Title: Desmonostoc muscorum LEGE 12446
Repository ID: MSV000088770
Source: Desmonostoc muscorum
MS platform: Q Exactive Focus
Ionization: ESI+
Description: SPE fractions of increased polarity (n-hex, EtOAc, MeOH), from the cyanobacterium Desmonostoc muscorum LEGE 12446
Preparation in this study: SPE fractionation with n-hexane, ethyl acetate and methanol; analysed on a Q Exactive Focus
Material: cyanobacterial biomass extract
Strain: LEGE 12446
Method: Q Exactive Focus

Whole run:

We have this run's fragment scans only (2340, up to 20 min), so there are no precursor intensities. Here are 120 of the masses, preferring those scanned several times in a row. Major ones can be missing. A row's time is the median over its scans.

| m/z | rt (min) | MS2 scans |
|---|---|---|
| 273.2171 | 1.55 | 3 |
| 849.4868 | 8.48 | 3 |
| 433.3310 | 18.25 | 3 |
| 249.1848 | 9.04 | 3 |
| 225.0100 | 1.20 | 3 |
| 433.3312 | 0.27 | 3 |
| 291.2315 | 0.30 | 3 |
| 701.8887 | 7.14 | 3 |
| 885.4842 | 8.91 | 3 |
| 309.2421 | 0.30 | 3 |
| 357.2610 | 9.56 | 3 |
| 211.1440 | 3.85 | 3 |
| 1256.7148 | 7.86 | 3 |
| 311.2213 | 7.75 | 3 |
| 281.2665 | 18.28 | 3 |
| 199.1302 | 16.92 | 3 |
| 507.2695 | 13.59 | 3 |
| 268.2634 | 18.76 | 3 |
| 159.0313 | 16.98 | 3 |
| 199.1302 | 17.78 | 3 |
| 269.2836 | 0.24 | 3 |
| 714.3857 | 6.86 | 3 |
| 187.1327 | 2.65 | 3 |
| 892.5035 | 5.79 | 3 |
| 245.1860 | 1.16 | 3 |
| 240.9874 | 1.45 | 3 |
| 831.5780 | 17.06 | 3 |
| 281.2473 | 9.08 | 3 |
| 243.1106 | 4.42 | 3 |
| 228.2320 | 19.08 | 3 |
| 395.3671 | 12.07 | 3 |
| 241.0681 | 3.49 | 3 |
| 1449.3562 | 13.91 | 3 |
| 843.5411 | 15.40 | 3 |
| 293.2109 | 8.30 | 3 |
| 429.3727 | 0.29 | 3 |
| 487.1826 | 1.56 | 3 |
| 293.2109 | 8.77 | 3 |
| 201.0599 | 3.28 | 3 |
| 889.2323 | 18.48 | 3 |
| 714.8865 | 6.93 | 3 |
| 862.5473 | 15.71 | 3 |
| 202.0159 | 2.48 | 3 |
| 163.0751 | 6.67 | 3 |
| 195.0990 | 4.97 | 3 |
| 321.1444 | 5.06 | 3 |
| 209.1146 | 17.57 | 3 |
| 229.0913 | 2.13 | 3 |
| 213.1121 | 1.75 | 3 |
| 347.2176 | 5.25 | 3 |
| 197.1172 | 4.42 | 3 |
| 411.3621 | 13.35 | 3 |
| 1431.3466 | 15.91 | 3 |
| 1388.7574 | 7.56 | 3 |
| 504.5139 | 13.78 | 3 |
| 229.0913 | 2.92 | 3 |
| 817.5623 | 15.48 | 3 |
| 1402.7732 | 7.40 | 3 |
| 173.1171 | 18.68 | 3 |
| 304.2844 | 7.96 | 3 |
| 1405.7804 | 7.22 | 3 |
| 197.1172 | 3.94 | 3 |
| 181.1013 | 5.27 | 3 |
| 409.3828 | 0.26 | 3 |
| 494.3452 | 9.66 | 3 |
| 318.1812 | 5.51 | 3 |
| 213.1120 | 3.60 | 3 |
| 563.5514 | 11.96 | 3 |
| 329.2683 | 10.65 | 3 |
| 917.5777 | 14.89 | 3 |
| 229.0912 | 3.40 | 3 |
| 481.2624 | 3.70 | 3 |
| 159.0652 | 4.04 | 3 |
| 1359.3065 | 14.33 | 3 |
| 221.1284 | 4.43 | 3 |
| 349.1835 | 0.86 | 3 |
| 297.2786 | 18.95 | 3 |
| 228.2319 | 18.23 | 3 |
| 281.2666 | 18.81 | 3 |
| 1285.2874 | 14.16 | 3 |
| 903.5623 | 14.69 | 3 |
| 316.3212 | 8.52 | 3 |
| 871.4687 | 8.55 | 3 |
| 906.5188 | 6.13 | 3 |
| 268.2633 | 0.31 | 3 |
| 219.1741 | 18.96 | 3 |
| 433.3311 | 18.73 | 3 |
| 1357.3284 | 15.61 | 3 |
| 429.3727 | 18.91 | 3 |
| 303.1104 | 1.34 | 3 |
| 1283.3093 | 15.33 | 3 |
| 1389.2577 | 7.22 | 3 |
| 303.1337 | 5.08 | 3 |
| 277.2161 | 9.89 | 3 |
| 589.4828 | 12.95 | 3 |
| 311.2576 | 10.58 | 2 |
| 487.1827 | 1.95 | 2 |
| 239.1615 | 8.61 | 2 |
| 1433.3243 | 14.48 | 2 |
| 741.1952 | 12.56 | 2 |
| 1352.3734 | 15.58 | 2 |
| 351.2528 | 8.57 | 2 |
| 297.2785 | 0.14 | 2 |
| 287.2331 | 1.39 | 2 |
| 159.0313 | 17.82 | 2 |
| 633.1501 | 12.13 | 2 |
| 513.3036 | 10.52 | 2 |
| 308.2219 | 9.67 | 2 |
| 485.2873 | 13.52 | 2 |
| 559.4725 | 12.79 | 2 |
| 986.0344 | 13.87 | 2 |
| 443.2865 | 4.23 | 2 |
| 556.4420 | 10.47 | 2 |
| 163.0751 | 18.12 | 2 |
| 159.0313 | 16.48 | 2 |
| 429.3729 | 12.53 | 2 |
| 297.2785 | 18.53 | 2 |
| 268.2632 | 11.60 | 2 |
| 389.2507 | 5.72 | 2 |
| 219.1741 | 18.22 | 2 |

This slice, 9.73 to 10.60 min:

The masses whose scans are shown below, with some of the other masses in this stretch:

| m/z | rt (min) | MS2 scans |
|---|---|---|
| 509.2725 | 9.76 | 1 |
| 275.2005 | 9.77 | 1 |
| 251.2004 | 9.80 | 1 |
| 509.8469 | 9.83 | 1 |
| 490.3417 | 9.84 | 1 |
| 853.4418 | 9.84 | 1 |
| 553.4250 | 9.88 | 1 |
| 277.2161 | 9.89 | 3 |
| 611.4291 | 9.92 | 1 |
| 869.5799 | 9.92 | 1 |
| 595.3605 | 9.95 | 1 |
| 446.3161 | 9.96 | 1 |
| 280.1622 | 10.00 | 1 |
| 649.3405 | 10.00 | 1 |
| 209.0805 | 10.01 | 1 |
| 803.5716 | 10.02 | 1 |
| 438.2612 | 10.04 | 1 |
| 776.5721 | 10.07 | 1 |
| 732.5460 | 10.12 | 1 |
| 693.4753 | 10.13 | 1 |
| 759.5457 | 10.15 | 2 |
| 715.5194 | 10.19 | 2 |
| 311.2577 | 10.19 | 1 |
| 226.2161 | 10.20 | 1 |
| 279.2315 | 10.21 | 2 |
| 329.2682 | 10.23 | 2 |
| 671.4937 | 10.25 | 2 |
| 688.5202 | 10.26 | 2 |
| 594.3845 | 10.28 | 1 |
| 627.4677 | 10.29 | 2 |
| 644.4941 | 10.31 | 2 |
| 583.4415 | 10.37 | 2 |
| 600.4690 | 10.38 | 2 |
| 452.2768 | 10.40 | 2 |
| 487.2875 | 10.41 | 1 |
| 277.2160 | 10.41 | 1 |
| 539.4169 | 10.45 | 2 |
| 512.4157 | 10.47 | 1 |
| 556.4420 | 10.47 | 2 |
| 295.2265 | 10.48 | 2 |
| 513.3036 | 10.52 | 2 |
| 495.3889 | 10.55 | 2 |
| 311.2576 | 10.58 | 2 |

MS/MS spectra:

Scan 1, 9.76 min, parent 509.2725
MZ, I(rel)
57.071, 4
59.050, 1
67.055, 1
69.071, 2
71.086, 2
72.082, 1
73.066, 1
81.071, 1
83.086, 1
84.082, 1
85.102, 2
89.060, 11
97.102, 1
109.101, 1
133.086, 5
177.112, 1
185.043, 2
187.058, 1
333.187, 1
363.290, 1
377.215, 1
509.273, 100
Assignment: Fragments with one fitting formula: 97.102 C7H13+, 89.060 C4H9O2+, 85.102 C6H13+, 84.082 C5H10N+, 83.086 C6H11+, 81.071 C6H9+, 73.066 C4H9O+, 72.082 C4H10N+, 71.086 C5H11+, 69.071 C5H9+. Possible markers: 89.060 (polyethylene glycol unit). Formula: undetermined. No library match.

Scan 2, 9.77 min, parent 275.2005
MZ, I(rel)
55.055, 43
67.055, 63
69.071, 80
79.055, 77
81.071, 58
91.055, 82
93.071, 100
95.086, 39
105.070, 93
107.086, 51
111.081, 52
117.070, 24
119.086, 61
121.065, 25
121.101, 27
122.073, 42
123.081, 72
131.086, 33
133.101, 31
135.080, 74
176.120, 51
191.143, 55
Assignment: Composition C18H27O2+; not identified further.
Peaks:
55.055 C4H7+
67.055 C5H7+
69.071 C5H9+
79.055 C6H7+
81.071 C6H9+
91.055 C7H7+
93.071 C7H9+
95.086 C7H11+
105.070 C8H9+
107.086 C8H11+
111.081 C7H11O+
117.070 C9H9+
119.086 C9H11+
121.065 C8H9O+
121.101 C9H13+
122.073 C8H10O+•
123.081 C8H11O+
131.086 C10H11+
133.101 C10H13+
135.080 C9H11O+
176.120 C12H16O+•

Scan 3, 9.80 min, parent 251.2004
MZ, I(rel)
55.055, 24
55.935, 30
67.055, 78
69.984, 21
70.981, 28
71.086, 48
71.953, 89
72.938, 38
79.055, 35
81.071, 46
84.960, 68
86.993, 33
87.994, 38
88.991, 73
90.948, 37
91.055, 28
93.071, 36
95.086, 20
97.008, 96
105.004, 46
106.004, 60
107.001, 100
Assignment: Ion formula probably C16H27O2+. Much of the strong signal is not assigned to this ion.

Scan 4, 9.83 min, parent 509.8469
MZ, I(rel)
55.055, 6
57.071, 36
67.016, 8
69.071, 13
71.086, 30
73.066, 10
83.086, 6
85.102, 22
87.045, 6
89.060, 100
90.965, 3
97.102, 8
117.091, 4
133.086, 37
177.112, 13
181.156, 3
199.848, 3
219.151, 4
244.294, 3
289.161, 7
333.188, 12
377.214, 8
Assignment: Fragments with one fitting formula: 97.102 C7H13+, 89.060 C4H9O2+, 87.045 C4H7O2+, 85.102 C6H13+, 83.086 C6H11+, 73.066 C4H9O+, 71.086 C5H11+, 69.071 C5H9+. Possible markers: 89.060 (polyethylene glycol unit). Formula: undetermined. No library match.

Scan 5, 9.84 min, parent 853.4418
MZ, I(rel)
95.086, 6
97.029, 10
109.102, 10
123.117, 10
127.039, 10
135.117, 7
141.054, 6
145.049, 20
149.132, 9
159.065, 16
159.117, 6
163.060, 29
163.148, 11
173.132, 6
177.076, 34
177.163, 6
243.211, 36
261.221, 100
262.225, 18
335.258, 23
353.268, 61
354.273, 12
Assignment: Fragments with one fitting formula: 109.102 C8H13+, 97.029 C5H5O2+, 95.086 C7H11+. Formula: undetermined. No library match.

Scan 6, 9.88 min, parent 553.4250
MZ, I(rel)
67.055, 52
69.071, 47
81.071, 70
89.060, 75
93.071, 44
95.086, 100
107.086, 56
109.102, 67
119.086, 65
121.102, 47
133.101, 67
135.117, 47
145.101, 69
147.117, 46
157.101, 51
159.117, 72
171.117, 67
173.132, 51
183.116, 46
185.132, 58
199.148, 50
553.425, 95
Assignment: Ion formula probably C36H57O4+.
Peaks:
67.055 C5H7+
69.071 C5H9+
81.071 C6H9+
93.071 C7H9+
95.086 C7H11+
107.086 C8H11+
109.102 C8H13+
119.086 C9H11+
121.102 C9H13+
133.101 C10H13+
135.117 C10H15+
145.101 C11H13+
159.117 C12H15+
553.425 precursor

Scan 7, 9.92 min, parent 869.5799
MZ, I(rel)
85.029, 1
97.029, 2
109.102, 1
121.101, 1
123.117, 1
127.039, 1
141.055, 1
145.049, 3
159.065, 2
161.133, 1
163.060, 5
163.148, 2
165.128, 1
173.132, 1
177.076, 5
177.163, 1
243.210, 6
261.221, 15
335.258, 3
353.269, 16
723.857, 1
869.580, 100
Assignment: Fragments with one fitting formula: 127.039 C6H7O3+, 123.117 C9H15+, 109.102 C8H13+, 97.029 C5H5O2+. Formula: undetermined. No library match.

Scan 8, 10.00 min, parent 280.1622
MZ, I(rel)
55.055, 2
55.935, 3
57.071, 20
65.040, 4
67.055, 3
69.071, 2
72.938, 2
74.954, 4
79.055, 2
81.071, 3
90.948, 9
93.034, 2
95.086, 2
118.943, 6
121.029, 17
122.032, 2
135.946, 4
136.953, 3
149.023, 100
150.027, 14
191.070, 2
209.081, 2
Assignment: Likely formula C16H22O4 ([M+H]+, ion C16H23O4+). What was isolated is the M+1 isotope of that ion.

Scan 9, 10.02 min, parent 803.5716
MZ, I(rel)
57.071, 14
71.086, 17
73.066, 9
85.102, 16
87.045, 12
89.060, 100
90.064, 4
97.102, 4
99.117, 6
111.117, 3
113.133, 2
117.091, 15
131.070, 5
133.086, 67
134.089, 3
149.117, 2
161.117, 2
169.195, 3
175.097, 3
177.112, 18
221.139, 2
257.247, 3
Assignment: Composition C40H83O15+; not identified further.
Peaks:
57.071 C4H9+
71.086 C5H11+
73.066 C4H9O+
85.102 C6H13+
87.045 C4H7O2+
89.060 C4H9O2+
99.117 C7H15+
117.091 C6H13O2+
133.086 C6H13O3+

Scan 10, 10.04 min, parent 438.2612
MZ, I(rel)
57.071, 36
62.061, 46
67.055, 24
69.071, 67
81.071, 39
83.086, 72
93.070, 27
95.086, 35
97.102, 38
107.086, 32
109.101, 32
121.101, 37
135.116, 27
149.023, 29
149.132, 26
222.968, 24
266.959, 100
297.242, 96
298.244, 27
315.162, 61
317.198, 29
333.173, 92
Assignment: LPE 15:1, C20H40NO7P, [M+H]+; lysophosphatidylethanolamine by its class-specific fragments.
Peaks:
57.071 C4H9+
62.061 C2H8NO+
67.055 C5H7+
69.071 C5H9+
81.071 C6H9+
83.086 C6H11+
93.070 C7H9+
95.086 C7H11+
97.102 C7H13+
107.086 C8H11+
109.101 C8H13+
121.101 C9H13+

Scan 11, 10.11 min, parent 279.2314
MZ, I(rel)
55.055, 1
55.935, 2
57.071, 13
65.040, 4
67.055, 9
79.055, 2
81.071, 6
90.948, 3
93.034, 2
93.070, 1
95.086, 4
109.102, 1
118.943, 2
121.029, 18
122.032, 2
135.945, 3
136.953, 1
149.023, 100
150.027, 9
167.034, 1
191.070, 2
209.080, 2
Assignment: Composition C18H31O2+; not identified further. Much of the strong signal is not assigned to this ion.

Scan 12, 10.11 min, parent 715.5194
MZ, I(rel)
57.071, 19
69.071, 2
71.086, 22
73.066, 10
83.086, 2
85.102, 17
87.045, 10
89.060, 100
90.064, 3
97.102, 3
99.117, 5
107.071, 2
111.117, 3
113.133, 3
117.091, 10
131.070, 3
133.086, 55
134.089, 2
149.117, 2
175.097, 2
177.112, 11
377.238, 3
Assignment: Composition C36H75O13+; not identified further. Likely class: Organooxygen compounds.
Peaks:
57.071 C4H9+
71.086 C5H11+
73.066 C4H9O+
85.102 C6H13+
87.045 C4H7O2+
89.060 C4H9O2+
99.117 C7H15+
117.091 C6H13O2+
133.086 C6H13O3+

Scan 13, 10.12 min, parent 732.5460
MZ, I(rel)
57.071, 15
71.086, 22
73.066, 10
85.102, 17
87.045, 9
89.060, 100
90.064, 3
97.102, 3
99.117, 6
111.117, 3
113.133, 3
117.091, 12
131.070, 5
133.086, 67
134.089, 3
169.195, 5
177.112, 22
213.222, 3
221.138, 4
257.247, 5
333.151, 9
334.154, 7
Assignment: [M+NH4]+ of C36H74O13; a weak lead is CCCCCCCCCCCCOCCOCCOCCOCCOCCOCCOCCOCCOCCOCCOCCOCCO or something close to it.
Peaks:
57.071 C4H9+
71.086 C5H11+
73.066 C4H9O+
85.102 C6H13+
87.045 C4H7O2+
89.060 C4H9O2+
99.117 C7H15+
117.091 C6H13O2+
133.086 C6H13O3+

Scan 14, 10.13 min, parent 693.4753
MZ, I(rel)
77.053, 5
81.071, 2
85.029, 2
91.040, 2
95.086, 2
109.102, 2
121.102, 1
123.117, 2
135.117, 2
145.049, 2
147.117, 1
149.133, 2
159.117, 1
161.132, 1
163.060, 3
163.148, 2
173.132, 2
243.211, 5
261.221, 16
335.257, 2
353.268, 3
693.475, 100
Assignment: Fragments with one fitting formula: 121.102 C9H13+, 109.102 C8H13+, 95.086 C7H11+, 91.040 C3H7O3+, 85.029 C4H5O2+, 81.071 C6H9+. Formula: undetermined. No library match.

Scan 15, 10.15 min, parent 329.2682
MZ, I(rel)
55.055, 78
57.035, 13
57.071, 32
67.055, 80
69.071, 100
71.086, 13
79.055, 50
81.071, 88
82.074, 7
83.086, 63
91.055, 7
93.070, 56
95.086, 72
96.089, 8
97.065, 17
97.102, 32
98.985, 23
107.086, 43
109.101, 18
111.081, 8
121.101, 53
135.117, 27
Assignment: Likely formula C19H36O4 ([M+H]+, ion C19H37O4+).
Peaks:
55.055 C4H7+
57.035 C3H5O+
57.071 C4H9+
67.055 C5H7+
69.071 C5H9+
71.086 C5H11+
79.055 C6H7+
81.071 C6H9+
83.086 C6H11+
91.055 C7H7+
93.070 C7H9+
95.086 C7H11+
97.065 C6H9O+
97.102 C7H13+
107.086 C8H11+
109.101 C8H13+
111.081 C7H11O+
121.101 C9H13+
135.117 C10H15+

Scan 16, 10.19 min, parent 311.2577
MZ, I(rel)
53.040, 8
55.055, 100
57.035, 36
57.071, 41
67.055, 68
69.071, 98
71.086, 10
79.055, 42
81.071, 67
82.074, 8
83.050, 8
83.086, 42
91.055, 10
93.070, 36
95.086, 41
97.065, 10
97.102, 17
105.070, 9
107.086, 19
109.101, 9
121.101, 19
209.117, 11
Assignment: Appears at about the same time as scan 15, and together they fit one molecule, C19H36O4, as [M+H]+ there and [M+H-H2O]+ here. The ion is then C19H35O3+.
Peaks:
53.040 C4H5+
55.055 C4H7+
57.035 C3H5O+
57.071 C4H9+
67.055 C5H7+
69.071 C5H9+
71.086 C5H11+
79.055 C6H7+
81.071 C6H9+
83.050 C5H7O+
83.086 C6H11+
91.055 C7H7+
93.070 C7H9+
95.086 C7H11+
97.065 C6H9O+
97.102 C7H13+
105.070 C8H9+
107.086 C8H11+
109.101 C8H13+
121.101 C9H13+

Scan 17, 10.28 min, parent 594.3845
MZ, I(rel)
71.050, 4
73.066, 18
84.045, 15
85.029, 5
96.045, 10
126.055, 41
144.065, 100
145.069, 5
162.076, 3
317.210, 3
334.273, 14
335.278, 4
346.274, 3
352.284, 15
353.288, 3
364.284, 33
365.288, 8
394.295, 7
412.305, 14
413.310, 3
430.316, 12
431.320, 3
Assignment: Likely formula C29H55NO11 ([M+H]+, ion C29H56NO11+).
Peaks:
71.050 C4H7O+
73.066 C4H9O+
84.045 C4H6NO+
85.029 C4H5O2+
96.045 C5H6NO+
126.055 C6H8NO2+
144.065 C6H10NO3+

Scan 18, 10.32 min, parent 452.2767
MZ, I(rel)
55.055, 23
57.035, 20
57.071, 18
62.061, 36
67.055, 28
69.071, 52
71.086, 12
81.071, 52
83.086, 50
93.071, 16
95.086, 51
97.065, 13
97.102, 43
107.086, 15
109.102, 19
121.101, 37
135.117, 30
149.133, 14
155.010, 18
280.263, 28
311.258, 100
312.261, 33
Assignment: Composition C21H43NO7P+; not identified further.
Peaks:
55.055 C4H7+
57.035 C3H5O+
57.071 C4H9+
62.061 C2H8NO+
67.055 C5H7+
69.071 C5H9+
71.086 C5H11+
81.071 C6H9+
83.086 C6H11+
93.071 C7H9+
95.086 C7H11+
97.065 C6H9O+
97.102 C7H13+
107.086 C8H11+
109.102 C8H13+
121.101 C9H13+
135.117 C10H15+
149.133 C11H17+

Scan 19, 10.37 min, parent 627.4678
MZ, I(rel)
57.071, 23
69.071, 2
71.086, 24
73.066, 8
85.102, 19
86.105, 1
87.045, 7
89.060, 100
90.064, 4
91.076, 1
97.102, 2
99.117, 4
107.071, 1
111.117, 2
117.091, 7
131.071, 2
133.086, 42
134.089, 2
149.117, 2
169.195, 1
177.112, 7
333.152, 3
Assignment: [M+H]+ of C32H66O11; a weak lead is CCCCCCCCCCCCOCCOCCOCCOCCOCCOCCOCCOCCOCCOCCO or something close to it. Likely class: Organooxygen compounds.
Peaks:
57.071 C4H9+
71.086 C5H11+
73.066 C4H9O+
85.102 C6H13+
87.045 C4H7O2+
89.060 C4H9O2+
99.117 C7H15+
117.091 C6H13O2+
133.086 C6H13O3+

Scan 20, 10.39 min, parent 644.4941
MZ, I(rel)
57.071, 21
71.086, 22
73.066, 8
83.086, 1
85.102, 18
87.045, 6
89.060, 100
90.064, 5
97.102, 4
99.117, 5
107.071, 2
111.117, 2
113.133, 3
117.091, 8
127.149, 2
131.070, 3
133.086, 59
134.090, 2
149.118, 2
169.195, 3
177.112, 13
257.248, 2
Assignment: Comes out with scan 19, and together they fit one molecule, C32H66O11, as [M+H]+ there and [M+NH4]+ here. [M+NH4]+ of C32H66O11; a weak lead is CCCCCCCCCCCCOCCOCCOCCOCCOCCOCCOCCOCCOCCOCCO or something close to it.
Peaks:
57.071 C4H9+
71.086 C5H11+
73.066 C4H9O+
85.102 C6H13+
87.045 C4H7O2+
89.060 C4H9O2+
99.117 C7H15+
117.091 C6H13O2+
133.086 C6H13O3+

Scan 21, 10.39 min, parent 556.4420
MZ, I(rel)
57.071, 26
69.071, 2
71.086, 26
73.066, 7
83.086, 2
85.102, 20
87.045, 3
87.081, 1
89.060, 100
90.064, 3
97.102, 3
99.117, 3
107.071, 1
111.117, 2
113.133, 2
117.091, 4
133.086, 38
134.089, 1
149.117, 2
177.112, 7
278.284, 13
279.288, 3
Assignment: [M+NH4]+ of C28H58O9; probably Octaethylene glycol monododecyl ether, CCCCCCCCCCCCOCCOCCOCCOCCOCCOCCOCCOCCO or a near isomer. Likely class: Organooxygen compounds.
Peaks:
57.071 C4H9+
71.086 C5H11+
73.066 C4H9O+
85.102 C6H13+
89.060 C4H9O2+
133.086 C6H13O3+

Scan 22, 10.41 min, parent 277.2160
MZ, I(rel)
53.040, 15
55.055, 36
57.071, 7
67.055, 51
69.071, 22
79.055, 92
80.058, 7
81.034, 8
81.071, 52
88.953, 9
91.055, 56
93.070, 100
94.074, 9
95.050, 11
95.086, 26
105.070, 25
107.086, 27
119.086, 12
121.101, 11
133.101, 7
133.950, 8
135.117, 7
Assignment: Composition C18H29O2+; not identified further.
Peaks:
53.040 C4H5+
55.055 C4H7+
57.071 C4H9+
67.055 C5H7+
69.071 C5H9+
79.055 C6H7+
81.034 C5H5O+
81.071 C6H9+
91.055 C7H7+
93.070 C7H9+
95.050 C6H7O+
95.086 C7H11+
105.070 C8H9+
107.086 C8H11+
119.086 C9H11+
121.101 C9H13+
133.101 C10H13+
135.117 C10H15+

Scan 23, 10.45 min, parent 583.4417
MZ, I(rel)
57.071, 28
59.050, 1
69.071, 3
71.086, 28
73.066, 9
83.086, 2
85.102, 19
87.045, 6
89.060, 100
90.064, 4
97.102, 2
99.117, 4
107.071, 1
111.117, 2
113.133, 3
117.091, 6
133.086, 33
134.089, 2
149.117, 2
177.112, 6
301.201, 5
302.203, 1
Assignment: [M+H]+ of C30H62O10; probably Polidocanol, CCCCCCCCCCCCOCCOCCOCCOCCOCCOCCOCCOCCOCCO or a near isomer. Likely class: Organooxygen compounds.
Peaks:
57.071 C4H9+
71.086 C5H11+
73.066 C4H9O+
85.102 C6H13+
87.045 C4H7O2+
89.060 C4H9O2+
99.117 C7H15+
117.091 C6H13O2+
133.086 C6H13O3+
177.112 C8H17O4+

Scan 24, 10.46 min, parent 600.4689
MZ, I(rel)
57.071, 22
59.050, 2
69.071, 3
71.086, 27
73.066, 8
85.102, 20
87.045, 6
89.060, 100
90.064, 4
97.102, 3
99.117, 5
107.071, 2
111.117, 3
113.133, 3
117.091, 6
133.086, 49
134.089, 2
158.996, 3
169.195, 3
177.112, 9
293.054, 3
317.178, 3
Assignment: Comes out with scan 23, and the two masses fit one molecule, C30H62O10, as [M+H]+ there and [M+NH4]+ here. [M+NH4]+ of Polidocanol (C30H62O10); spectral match. CCCCCCCCCCCCOCCOCCOCCOCCOCCOCCOCCOCCOCCO Chain isomers are possible.
Peaks:
57.071 C4H9+
69.071 C5H9+
71.086 C5H11+
73.066 C4H9O+
85.102 C6H13+
87.045 C4H7O2+
89.060 C4H9O2+
97.102 C7H13+
99.117 C7H15+
107.071 C4H11O3+
111.117 C8H15+
113.133 C8H17+
117.091 C6H13O2+
133.086 C6H13O3+

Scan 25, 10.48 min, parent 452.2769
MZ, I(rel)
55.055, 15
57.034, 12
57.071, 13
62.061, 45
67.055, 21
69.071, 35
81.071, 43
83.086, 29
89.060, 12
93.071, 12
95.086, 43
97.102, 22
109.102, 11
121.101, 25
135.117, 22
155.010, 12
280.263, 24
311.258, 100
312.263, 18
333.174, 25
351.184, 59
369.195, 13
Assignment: Composition C21H43NO7P+; not identified further.
Peaks:
55.055 C4H7+
57.034 C3H5O+
57.071 C4H9+
62.061 C2H8NO+
67.055 C5H7+
69.071 C5H9+
81.071 C6H9+
83.086 C6H11+
89.060 C4H9O2+
93.071 C7H9+
95.086 C7H11+
97.102 C7H13+
109.102 C8H13+
121.101 C9H13+
135.117 C10H15+
155.010 C3H8O5P+

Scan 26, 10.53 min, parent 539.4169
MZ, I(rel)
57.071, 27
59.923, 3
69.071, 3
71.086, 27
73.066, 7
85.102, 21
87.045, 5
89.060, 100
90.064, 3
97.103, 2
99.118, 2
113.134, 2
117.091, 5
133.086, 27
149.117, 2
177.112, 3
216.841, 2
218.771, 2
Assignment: Elutes with scan 21, and together they fit one molecule, C28H58O9, as [M+NH4]+ there and [M+H]+ here. [M+H]+ of C28H58O9; probably Octaethylene glycol monododecyl ether, CCCCCCCCCCCCOCCOCCOCCOCCOCCOCCOCCOCCO or a near isomer. Likely class: Organooxygen compounds.
Peaks:
57.071 C4H9+
71.086 C5H11+
73.066 C4H9O+
85.102 C6H13+
87.045 C4H7O2+
89.060 C4H9O2+
117.091 C6H13O2+
133.086 C6H13O3+

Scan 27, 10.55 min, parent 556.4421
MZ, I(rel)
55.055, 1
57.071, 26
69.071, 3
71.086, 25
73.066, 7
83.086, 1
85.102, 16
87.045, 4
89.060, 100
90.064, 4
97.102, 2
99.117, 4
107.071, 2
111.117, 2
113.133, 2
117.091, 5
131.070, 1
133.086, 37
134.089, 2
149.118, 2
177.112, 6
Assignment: [M+NH4]+ of C28H58O9; probably Octaethylene glycol monododecyl ether, CCCCCCCCCCCCOCCOCCOCCOCCOCCOCCOCCOCCO or a near isomer.
Peaks:
57.071 C4H9+
71.086 C5H11+
73.066 C4H9O+
85.102 C6H13+
89.060 C4H9O2+
117.091 C6H13O2+
133.086 C6H13O3+
177.112 C8H17O4+

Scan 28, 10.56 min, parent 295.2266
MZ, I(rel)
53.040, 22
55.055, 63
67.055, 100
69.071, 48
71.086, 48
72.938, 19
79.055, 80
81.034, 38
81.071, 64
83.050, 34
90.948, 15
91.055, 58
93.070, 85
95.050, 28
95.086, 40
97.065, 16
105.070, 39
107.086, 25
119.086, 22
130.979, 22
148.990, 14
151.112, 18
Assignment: Likely formula C18H30O3 ([M+H]+, ion C18H31O3+).
Peaks:
53.040 C4H5+
55.055 C4H7+
67.055 C5H7+
69.071 C5H9+
71.086 C5H11+
79.055 C6H7+
81.034 C5H5O+
81.071 C6H9+
83.050 C5H7O+
91.055 C7H7+
93.070 C7H9+
95.050 C6H7O+
95.086 C7H11+
97.065 C6H9O+
105.070 C8H9+
107.086 C8H11+
119.086 C9H11+
151.112 C10H15O+

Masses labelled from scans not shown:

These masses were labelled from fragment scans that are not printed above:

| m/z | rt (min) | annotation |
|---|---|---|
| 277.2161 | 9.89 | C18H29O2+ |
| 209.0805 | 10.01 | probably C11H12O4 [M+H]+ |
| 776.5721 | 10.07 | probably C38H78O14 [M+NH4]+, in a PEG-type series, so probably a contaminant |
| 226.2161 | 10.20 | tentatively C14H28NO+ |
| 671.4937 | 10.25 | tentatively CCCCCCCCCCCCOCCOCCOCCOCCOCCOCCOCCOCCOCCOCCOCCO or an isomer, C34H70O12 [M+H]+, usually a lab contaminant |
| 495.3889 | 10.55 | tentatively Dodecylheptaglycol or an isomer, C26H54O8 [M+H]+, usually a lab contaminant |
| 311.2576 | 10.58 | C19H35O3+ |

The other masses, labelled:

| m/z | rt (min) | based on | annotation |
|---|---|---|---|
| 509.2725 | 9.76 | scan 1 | unassigned |
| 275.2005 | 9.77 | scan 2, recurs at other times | C18H27O2+ (perhaps background, or a peak's tail) |
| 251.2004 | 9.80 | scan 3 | tentatively C16H27O2+ (the spectrum may be mixed) |
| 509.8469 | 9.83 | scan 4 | unassigned |
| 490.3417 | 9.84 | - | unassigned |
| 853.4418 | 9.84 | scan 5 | unassigned |
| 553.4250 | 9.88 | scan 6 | tentatively C36H57O4+ |
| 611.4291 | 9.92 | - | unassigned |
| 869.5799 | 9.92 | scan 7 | unassigned |
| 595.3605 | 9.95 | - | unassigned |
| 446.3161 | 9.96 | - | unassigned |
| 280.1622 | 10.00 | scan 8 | perhaps an isotope peak of C16H23O4+ |
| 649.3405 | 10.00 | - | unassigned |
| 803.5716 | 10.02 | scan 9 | C40H83O15+, in a PEG-type series, so probably a contaminant |
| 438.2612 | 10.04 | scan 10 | LPE 15:1, C20H40NO7P [M+H]+ |
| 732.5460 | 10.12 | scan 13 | tentatively CCCCCCCCCCCCOCCOCCOCCOCCOCCOCCOCCOCCOCCOCCOCCOCCO or an isomer, C36H74O13 [M+NH4]+, usually a lab contaminant |
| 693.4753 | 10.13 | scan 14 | unassigned |
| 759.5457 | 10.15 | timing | probably [M+H]+ of the molecule that gives 776.5721 (C38H78O14), in a PEG-type series, so probably a contaminant |
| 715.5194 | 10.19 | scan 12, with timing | probably [M+H]+ of the molecule that gives 732.5460 (C36H74O13), usually a lab contaminant |
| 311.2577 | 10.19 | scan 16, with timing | probably [M+H-H2O]+ of the molecule that gives 329.2682 (C19H36O4) |
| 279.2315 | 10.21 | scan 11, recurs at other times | probably C18H31O2+ (the spectrum may be mixed) (perhaps background, or a peak's tail) |
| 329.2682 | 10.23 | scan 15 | probably C19H36O4 [M+H]+ |
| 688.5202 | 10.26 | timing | probably [M+NH4]+ of the molecule that gives 671.4937 (C34H70O12), usually a lab contaminant |
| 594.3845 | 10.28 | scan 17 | probably C29H55NO11 [M+H]+ |
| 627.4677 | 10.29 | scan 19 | tentatively CCCCCCCCCCCCOCCOCCOCCOCCOCCOCCOCCOCCOCCOCCO or an isomer, C32H66O11 [M+H]+, usually a lab contaminant |
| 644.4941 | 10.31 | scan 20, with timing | probably [M+NH4]+ of the molecule that gives 627.4677 (tentatively CCCCCCCCCCCCOCCOCCOCCOCCOCCOCCOCCOCCOCCOCCO or an isomer), usually a lab contaminant |
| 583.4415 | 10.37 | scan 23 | likely Polidocanol or an isomer, C30H62O10 [M+H]+, usually a lab contaminant |
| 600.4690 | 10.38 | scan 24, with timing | probably [M+NH4]+ of the molecule that gives 583.4415 (likely Polidocanol or an isomer), usually a lab contaminant |
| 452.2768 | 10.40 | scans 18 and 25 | C21H43NO7P+ |
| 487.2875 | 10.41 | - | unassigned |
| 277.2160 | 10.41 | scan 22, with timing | probably [M+H-H2O]+ of the molecule that gives 295.2265 (C18H30O3) |
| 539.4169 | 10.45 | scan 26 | likely Octaethylene glycol monododecyl ether or an isomer, C28H58O9 [M+H]+, usually a lab contaminant |
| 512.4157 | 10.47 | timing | probably [M+NH4]+ of the molecule that gives 495.3889 (tentatively Dodecylheptaglycol or an isomer), usually a lab contaminant |
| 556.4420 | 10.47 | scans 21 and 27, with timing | probably [M+NH4]+ of the molecule that gives 539.4169 (likely Octaethylene glycol monododecyl ether or an isomer), usually a lab contaminant |
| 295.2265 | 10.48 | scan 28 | probably C18H30O3 [M+H]+ |
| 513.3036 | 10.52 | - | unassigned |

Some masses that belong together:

- At 10.07 min, 2 masses probably come from one molecule, C38H78O14, in a PEG-type series, so probably a contaminant: 776.5721 [M+NH4]+ and 759.5457 [M+H]+.
- At 10.12 min, 2 masses probably come from one molecule, tentatively CCCCCCCCCCCCOCCOCCOCCOCCOCCOCCOCCOCCOCCOCCOCCOCCO or an isomer (C36H74O13), usually a lab contaminant: 732.5460 [M+NH4]+ and 715.5194 [M+H]+.
- At 10.23 min, 2 masses probably come from one molecule, C19H36O4: 329.2682 [M+H]+ and 311.2577 [M+H-H2O]+.
- At 10.25 min, 2 masses probably come from one molecule, tentatively CCCCCCCCCCCCOCCOCCOCCOCCOCCOCCOCCOCCOCCOCCOCCO or an isomer (C34H70O12), usually a lab contaminant: 671.4937 [M+H]+ and 688.5202 [M+NH4]+.
- At 10.29 min, 2 masses probably come from one molecule, tentatively CCCCCCCCCCCCOCCOCCOCCOCCOCCOCCOCCOCCOCCOCCO or an isomer (C32H66O11), usually a lab contaminant: 627.4677 [M+H]+ and 644.4941 [M+NH4]+.
- At 10.37 min, 2 masses probably come from one molecule, likely Polidocanol or an isomer (C30H62O10), usually a lab contaminant: 583.4415 [M+H]+ and 600.4690 [M+NH4]+.
- At 10.45 min, 2 masses probably come from one molecule, likely Octaethylene glycol monododecyl ether or an isomer (C28H58O9), usually a lab contaminant: 539.4169 [M+H]+ and 556.4420 [M+NH4]+.
- At 10.48 min, 2 masses probably come from one molecule, C18H30O3: 295.2265 [M+H]+ and 277.2160 [M+H-H2O]+.
- At 10.55 min, 2 masses probably come from one molecule, tentatively Dodecylheptaglycol or an isomer (C26H54O8), usually a lab contaminant: 495.3889 [M+H]+ and 512.4157 [M+NH4]+.